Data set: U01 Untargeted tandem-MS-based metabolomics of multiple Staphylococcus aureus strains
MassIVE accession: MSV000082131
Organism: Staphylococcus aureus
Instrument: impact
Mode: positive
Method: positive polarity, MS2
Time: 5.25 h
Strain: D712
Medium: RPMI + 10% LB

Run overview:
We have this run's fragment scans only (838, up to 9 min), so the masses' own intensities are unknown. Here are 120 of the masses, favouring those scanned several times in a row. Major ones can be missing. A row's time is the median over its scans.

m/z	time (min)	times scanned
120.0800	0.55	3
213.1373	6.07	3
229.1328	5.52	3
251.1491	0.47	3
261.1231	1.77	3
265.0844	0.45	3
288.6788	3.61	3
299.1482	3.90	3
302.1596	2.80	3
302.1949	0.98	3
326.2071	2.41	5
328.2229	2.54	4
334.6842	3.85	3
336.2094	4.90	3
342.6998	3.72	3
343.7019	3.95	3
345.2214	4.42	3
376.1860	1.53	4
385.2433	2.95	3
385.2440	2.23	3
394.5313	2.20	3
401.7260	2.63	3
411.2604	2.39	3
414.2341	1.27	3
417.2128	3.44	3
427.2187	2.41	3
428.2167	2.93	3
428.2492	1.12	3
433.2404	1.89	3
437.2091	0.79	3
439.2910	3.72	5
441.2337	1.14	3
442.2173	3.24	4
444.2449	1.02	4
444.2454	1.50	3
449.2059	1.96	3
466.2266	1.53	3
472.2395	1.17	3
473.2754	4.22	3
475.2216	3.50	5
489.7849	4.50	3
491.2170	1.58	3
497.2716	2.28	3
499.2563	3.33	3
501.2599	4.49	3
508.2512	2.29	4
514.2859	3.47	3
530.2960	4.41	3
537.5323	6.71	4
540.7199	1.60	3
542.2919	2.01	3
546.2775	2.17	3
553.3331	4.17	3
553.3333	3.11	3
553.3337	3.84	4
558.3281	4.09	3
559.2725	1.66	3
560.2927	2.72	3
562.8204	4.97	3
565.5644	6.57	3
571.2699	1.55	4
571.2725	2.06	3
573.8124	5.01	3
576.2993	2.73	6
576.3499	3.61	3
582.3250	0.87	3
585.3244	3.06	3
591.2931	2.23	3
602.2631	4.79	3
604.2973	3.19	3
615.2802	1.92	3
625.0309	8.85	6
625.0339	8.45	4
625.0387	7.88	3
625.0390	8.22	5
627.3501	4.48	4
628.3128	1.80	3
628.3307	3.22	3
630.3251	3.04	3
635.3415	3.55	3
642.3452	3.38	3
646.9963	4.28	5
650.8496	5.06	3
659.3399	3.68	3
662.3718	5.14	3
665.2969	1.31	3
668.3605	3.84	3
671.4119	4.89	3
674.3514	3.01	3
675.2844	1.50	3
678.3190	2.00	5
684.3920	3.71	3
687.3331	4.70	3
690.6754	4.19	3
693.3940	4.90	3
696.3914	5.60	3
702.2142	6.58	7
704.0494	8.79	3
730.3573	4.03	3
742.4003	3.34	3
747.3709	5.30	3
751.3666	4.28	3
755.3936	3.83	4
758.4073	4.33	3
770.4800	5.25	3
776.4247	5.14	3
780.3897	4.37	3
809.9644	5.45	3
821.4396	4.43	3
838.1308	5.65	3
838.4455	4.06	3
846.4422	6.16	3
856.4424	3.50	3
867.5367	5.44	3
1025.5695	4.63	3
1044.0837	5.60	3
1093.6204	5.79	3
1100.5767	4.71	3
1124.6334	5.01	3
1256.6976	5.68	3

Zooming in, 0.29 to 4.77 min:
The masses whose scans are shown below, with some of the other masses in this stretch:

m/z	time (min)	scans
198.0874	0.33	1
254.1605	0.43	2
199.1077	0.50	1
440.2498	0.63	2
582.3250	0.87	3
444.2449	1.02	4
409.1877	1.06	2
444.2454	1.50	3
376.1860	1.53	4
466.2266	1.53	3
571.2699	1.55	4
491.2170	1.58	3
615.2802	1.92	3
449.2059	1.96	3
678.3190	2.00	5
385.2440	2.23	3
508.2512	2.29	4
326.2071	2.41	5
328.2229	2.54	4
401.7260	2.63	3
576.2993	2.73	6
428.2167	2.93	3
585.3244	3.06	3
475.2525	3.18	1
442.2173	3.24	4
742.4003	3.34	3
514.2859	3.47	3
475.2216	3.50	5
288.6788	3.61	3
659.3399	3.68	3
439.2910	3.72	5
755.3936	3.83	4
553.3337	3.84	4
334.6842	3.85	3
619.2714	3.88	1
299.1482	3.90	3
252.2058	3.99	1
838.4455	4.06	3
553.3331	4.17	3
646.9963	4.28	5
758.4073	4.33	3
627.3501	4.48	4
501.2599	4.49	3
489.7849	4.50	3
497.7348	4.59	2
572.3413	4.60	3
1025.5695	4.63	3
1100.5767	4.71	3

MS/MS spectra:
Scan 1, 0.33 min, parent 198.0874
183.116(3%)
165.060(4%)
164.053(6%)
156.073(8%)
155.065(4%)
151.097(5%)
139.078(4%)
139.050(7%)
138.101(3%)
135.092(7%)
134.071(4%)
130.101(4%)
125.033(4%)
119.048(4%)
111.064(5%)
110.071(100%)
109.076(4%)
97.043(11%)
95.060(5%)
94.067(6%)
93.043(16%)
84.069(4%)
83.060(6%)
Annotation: Likely formula C8H11N3O3 ([M+H]+, ion C8H12N3O3+). Estimated probability 0.96. Class: Carboxylic acids and derivatives.
Assigned peaks:
- 83.060 = C4H7N2+ (loss of C4H5NO3)
- 95.060 = C5H7N2+ (loss of C3H5NO3)
- 109.076 = C6H9N2+ (loss of C2H3NO3)
- 110.071 = C5H8N3+ (loss of C3H4O3)
- 139.050 = C6H7N2O2+ (loss of C2H5NO)

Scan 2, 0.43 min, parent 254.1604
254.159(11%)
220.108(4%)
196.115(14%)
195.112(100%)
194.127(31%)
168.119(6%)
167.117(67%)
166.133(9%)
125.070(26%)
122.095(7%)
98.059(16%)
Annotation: Ion formula C11H20N5O2+; adduct and structure open. Estimated probability 1.00. Class: Carboxylic acids and derivatives.
Assigned peaks:
- 98.059 = C5H8NO+ (loss of C6H12N4O)
- 122.095 = C8H12N+ (loss of C3H8N4O2)
- 125.070 = C6H9N2O+ (loss of C5H11N3O)
- 166.133 = C9H16N3+ (loss of C2H4N2O2)
- 167.117 = C9H15N2O+ (loss of C2H5N3O)
- 194.127 = C10H16N3O+ (loss of CH4N2O)
- 195.112 = C10H15N2O2+ (loss of CH5N3)
- 254.159 = C11H20N5O2+ (precursor)

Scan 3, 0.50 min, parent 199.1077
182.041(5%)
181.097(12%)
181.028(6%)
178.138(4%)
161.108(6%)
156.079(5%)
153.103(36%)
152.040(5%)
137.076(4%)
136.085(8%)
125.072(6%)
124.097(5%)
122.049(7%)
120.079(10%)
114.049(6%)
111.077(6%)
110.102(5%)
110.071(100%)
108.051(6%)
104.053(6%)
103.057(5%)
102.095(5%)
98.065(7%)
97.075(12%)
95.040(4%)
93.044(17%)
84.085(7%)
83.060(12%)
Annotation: Best ion formula, uncertain: C9H15N2O3+. A better scan would help confirm this.

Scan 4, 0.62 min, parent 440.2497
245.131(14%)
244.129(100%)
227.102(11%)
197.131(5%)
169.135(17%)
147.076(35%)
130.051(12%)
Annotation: Likely formula C20H33N5O6 ([M+H]+, ion C20H34N5O6+). Estimated probability 0.97. Class: Polypeptides.
Candidates for C20H33N5O6 [M+H]+, with the chance of each:
- CC(C)C(NC(=O)C1CCCN1)C(=O)N1CCCC1C(=O)NC(CCC(N)=O)C(=O)O (in silico) (0.24)
- none of these (0.76)
Assigned peaks:
- 130.051 = C5H8NO3+
- 147.076 = C5H11N2O3+
- 197.131 = C15H17+
- 227.102 = C10H15N2O4+
- 244.129 = C10H18N3O4+ (loss of C10H16N2O2)

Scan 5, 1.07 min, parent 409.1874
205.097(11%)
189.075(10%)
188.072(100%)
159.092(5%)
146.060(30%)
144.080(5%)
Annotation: Ion formula C22H25N4O4+; adduct and structure open.

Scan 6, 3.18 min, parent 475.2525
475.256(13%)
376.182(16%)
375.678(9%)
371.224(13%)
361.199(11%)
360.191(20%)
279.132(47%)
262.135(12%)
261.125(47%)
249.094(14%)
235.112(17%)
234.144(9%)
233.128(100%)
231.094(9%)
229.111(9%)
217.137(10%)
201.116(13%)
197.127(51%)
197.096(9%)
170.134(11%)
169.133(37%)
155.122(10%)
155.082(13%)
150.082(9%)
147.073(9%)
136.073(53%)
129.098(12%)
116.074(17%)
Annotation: Likely formula C24H34N4O6 ([M+H]+, ion C24H35N4O6+). Estimated probability 0.89. Class: Polypeptides. A better scan would help confirm this.
Candidates for C24H34N4O6 [M+H]+, with the chance of each:
- CC(C)C(N)C(=O)N1CCCC1C(=O)NC(Cc1ccc(O)cc1)C(=O)N1CCCC1C(=O)O (in silico) (0.15)
- none of these (0.85)
Assigned peaks:
- 155.082 = C7H11N2O2+
- 169.133 = C9H17N2O+
- 197.096 = C14H13O+
- 197.127 = C10H17N2O2+
- 233.128 = C13H17N2O2+
- 234.144 = C9H20N3O4+
- 235.112 = C17H15O+
- 261.125 = C19H17O+
- 279.132 = C14H19N2O4+ (loss of C10H16N2O2)
- 360.191 = C19H26N3O4+ (loss of C5H9NO2)
- 475.256 = C24H35N4O6+ (precursor)

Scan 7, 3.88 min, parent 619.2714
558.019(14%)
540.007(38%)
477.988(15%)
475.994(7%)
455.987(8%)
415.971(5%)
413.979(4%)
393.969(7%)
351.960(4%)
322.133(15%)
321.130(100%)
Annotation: Ion formula C30H44NaO12+; adduct and structure open. Estimated probability 0.91.

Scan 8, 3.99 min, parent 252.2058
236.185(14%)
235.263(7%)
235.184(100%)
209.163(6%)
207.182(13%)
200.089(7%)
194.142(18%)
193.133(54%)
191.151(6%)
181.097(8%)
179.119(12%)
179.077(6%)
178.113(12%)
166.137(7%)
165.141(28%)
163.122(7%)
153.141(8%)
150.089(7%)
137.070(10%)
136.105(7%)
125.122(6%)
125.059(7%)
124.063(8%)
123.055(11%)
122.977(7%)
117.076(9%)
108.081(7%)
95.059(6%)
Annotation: Mass differences fit C3H9N to 193.133. Fragments with one fitting formula: 108.081 C7H10N+.

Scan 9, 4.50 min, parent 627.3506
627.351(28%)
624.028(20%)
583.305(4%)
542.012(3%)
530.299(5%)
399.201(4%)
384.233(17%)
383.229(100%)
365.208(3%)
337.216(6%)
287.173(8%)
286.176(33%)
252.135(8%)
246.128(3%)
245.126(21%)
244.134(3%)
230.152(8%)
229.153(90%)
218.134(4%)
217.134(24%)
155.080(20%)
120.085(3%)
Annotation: Tentatively Isoleucine, L-prolyl-phenylalanyl-prolylglycyl-prolyl-, CCC(C)C(NC(=O)C1CCCN1C(=O)CNC(=O)C1CCCN1C(=O)C(Cc1ccccc1)NC(=O)C1CCCN1)C(=O)O or a related isomer (C32H46N6O7, [M+H]+). Estimated probability 0.70. Class: Polypeptides.
Assigned peaks:
- 217.134 = C13H17N2O+
- 229.153 = C11H21N2O3+
- 230.152 = C15H20NO+
- 286.176 = C13H24N3O4+
- 287.173 = C17H23N2O2+
- 399.201 = C21H27N4O4+
- 627.351 = C32H47N6O7+ (precursor)

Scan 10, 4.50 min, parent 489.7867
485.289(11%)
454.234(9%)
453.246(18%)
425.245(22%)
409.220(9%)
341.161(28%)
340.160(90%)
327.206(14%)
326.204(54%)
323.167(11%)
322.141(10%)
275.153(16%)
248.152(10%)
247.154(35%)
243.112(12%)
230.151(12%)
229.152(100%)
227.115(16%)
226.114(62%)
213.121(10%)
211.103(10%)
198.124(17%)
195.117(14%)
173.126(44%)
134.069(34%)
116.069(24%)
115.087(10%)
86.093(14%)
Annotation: Fragments with one fitting formula: 115.087 C5H11N2O+.

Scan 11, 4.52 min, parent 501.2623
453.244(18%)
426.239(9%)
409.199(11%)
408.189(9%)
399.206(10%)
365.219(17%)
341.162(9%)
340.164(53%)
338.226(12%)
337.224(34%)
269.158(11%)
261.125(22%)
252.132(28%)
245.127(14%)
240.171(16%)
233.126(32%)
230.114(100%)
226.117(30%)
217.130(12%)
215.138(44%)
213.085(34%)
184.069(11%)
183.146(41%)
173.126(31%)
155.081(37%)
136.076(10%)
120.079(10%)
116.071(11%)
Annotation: Best ion formula, uncertain: C21H37N6O8+. The call may need more than this one scan. Estimated probability 0.53.
Assigned peaks:
- 116.071 = C5H10NO2+
- 136.076 = C8H10NO+
- 155.081 = C7H11N2O2+
- 213.085 = C9H13N2O4+
- 215.138 = C10H19N2O3+
- 217.130 = C8H17N4O3+
- 226.117 = C10H16N3O3+
- 230.114 = C9H16N3O4+
- 245.127 = C14H17N2O2+
- 340.164 = C19H22N3O3+
- 341.162 = C18H21N4O3+
- 408.189 = C18H26N5O6+
- 453.244 = C20H33N6O6+ (loss of CH4O2)

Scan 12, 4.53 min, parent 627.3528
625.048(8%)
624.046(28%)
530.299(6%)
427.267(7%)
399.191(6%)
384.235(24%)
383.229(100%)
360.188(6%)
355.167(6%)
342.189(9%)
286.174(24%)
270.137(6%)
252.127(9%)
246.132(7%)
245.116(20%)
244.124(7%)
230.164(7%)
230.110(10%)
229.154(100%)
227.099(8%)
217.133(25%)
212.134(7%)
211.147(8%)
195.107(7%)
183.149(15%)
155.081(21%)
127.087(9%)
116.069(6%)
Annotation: Tentatively Isoleucine, L-prolyl-phenylalanyl-prolylglycyl-prolyl-, CCC(C)C(NC(=O)C1CCCN1C(=O)CNC(=O)C1CCCN1C(=O)C(Cc1ccccc1)NC(=O)C1CCCN1)C(=O)O or a related isomer (C32H46N6O7, [M+H]+). Estimated probability 0.66. Class: Polypeptides. A better scan would help confirm this.
Assigned peaks:
- 127.087 = C6H11N2O+
- 155.081 = C7H11N2O2+
- 183.149 = C10H19N2O+
- 195.107 = C5H15N4O4+
- 211.147 = C16H19+
- 212.134 = C5H18N5O4+
- 217.133 = C13H17N2O+
- 229.154 = C11H21N2O3+
- 230.164 = C14H20N3+
- 244.124 = C5H18N5O6+
- 286.174 = C13H24N3O4+
- 355.167 = C20H23N2O4+
- 399.191 = C22H27N2O5+

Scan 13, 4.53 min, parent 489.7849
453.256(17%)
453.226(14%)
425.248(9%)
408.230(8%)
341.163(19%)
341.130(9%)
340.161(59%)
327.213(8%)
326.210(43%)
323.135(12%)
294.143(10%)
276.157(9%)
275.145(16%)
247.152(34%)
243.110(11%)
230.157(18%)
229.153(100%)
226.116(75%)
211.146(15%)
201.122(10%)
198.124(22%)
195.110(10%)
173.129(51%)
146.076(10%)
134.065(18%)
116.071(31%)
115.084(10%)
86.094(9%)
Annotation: Fragments with one fitting formula: 116.071 C5H10NO2+.

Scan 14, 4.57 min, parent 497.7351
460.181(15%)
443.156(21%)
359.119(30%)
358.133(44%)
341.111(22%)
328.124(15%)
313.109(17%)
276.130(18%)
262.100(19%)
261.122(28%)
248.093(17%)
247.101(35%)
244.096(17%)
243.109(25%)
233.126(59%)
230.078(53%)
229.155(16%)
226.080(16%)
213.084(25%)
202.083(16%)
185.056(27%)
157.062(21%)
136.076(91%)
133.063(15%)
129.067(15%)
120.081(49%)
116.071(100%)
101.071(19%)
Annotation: Fragments with one fitting formula: 120.081 C8H10N+, 116.071 C5H10NO2+, 101.071 C4H9N2O+. Often a marker: 120.081 (phenylalanine immonium); isomers are possible.

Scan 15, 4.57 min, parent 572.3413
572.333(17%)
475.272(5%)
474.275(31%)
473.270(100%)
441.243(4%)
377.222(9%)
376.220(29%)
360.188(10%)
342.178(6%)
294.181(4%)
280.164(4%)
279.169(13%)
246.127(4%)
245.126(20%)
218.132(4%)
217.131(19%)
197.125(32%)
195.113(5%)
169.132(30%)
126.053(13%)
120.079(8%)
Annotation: Tentatively CC(C)CC(NC(=O)C(Cc1ccccc1)NC(=O)C1CCCN1C(=O)C1CCCN1C(=O)C(N)C(C)C)C(=O)O or a related isomer (C30H45N5O6, [M+H]+). A better scan would help confirm this. Estimated probability 0.51.
Candidates for C30H45N5O6 [M+H]+, with the chance of each:
- CC(C)CC(NC(=O)C(Cc1ccccc1)NC(=O)C1CCCN1C(=O)C1CCCN1C(=O)C(N)C(C)C)C(=O)O (0.27)
- CCC(C)C(NC(=O)C(Cc1ccccc1)NC(=O)C1CCCN1C(=O)C1CCCN1C(=O)C(N)C(C)C)C(=O)O (in silico) (0.03)
- none of these (0.70)
Assigned peaks:
- 120.079 = C8H10N+
- 195.113 = C10H15N2O2+
- 197.125 = C5H17N4O4+
- 245.126 = C14H17N2O2+
- 246.127 = C18H16N+
- 279.169 = C15H23N2O3+
- 473.270 = C25H37N4O5+ (loss of C5H9NO)

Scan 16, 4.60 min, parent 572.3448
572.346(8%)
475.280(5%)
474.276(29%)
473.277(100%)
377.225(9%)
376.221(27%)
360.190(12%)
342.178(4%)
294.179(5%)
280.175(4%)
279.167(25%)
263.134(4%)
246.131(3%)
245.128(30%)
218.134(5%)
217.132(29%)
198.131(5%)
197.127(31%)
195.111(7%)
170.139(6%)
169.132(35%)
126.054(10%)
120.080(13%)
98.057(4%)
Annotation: Tentatively CC(C)CC(NC(=O)C(Cc1ccccc1)NC(=O)C1CCCN1C(=O)C1CCCN1C(=O)C(N)C(C)C)C(=O)O or a related isomer (C30H45N5O6, [M+H]+). Estimated probability 0.59. Class: Polypeptides.
Assigned peaks:
- 120.080 = C8H10N+
- 126.054 = C6H8NO2+
- 169.132 = C9H17N2O+
- 170.139 = C7H16N5+
- 195.111 = C10H15N2O2+
- 197.127 = C10H17N2O2+
- 245.128 = C14H17N2O2+
- 279.167 = C10H23N4O5+
- 294.179 = C15H24N3O3+
- 360.190 = C19H26N3O4+
- 376.221 = C20H30N3O4+ (loss of C10H16N2O2)
- 473.277 = C25H37N4O5+ (loss of C5H9NO)
- 474.276 = C29H36N3O3+
- 572.346 = C30H46N5O6+ (precursor)

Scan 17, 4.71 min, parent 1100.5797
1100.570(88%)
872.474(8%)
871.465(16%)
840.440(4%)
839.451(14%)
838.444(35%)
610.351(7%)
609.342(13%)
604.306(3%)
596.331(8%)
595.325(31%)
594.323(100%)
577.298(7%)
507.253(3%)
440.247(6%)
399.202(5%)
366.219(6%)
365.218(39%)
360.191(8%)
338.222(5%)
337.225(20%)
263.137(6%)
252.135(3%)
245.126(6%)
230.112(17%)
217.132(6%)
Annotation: Ion formula C55H78N11O13+; adduct and structure open. Estimated probability 0.98. Class: Carboxylic acids and derivatives.
Assigned peaks:
- 217.132 = C13H17N2O+
- 1100.570 = C55H78N11O13+ (precursor)

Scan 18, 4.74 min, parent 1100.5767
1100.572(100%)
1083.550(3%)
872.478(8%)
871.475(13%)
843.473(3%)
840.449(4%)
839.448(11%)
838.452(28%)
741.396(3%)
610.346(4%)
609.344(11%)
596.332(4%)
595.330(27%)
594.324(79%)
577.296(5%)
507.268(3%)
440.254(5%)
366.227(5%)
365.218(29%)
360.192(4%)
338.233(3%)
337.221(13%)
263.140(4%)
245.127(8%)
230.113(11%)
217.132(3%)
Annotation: Ion formula C55H78N11O13+; adduct and structure open. Estimated probability 0.98. Class: Carboxylic acids and derivatives.
Assigned peaks:
- 217.132 = C13H17N2O+
- 1100.572 = C55H78N11O13+ (precursor)

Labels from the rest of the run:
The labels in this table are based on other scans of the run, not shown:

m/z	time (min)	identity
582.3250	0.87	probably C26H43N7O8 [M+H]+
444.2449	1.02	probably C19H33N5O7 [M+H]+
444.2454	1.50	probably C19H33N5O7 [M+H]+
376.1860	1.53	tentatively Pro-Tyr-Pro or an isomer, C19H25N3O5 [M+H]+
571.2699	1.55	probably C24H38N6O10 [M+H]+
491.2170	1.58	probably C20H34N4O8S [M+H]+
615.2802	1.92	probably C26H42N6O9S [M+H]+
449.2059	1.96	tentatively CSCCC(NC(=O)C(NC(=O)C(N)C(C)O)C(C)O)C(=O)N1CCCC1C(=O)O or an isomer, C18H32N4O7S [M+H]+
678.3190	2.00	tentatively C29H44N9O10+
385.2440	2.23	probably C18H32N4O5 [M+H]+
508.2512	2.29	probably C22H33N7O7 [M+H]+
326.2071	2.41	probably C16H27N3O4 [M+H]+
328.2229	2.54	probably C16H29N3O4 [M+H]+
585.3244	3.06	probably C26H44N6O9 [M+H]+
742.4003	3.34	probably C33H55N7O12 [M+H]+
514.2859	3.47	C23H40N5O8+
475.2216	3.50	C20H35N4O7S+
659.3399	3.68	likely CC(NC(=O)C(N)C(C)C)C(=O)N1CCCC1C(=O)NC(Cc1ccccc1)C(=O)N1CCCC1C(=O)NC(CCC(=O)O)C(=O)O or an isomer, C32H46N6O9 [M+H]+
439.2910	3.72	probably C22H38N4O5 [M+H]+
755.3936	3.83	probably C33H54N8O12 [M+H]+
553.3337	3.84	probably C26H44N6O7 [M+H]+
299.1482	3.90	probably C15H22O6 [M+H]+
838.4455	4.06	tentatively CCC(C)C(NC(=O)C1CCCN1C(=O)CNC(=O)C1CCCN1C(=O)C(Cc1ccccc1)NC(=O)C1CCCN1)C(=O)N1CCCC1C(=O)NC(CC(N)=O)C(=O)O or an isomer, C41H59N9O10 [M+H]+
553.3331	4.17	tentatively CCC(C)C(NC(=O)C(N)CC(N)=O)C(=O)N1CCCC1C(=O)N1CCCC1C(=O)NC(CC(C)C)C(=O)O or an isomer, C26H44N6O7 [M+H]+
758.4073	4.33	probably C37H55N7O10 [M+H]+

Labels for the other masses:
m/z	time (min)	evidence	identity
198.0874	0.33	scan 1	probably C8H11N3O3 [M+H]+
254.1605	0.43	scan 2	C11H20N5O2+
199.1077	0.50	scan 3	tentatively C9H15N2O3+
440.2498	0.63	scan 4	probably C20H33N5O6 [M+H]+
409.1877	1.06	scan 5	probably C22H25N4O4+
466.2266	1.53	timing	probably [M+Na]+ of the molecule that gives 444.2454 (C19H33N5O7)
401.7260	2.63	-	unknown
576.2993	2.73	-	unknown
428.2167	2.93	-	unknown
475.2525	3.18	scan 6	probably C24H34N4O6 [M+H]+
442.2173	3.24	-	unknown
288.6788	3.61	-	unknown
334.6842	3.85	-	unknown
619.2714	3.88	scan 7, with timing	probably [2M+Na]+ of the molecule that gives 299.1482 (C15H22O6)
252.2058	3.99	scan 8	unknown
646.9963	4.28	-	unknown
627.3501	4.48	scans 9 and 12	tentatively Isoleucine, L-prolyl-phenylalanyl-prolylglycyl-prolyl- or an isomer, C32H46N6O7 [M+H]+
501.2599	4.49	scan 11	tentatively C21H37N6O8+
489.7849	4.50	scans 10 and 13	unknown
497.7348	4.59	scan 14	unknown
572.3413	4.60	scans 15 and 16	tentatively CC(C)CC(NC(=O)C(Cc1ccccc1)NC(=O)C1CCCN1C(=O)C1CCCN1C(=O)C(N)C(C)C)C(=O)O or an isomer, C30H45N5O6 [M+H]+
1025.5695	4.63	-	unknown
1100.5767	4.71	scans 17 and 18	C55H78N11O13+

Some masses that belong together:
- At 1.50 min, 2 masses probably come from one molecule, C19H33N5O7: 444.2454 [M+H]+ and 466.2266 [M+Na]+.
- At 3.90 min, 2 masses probably come from one molecule, C15H22O6: 299.1482 [M+H]+ and 619.2714 [2M+Na]+.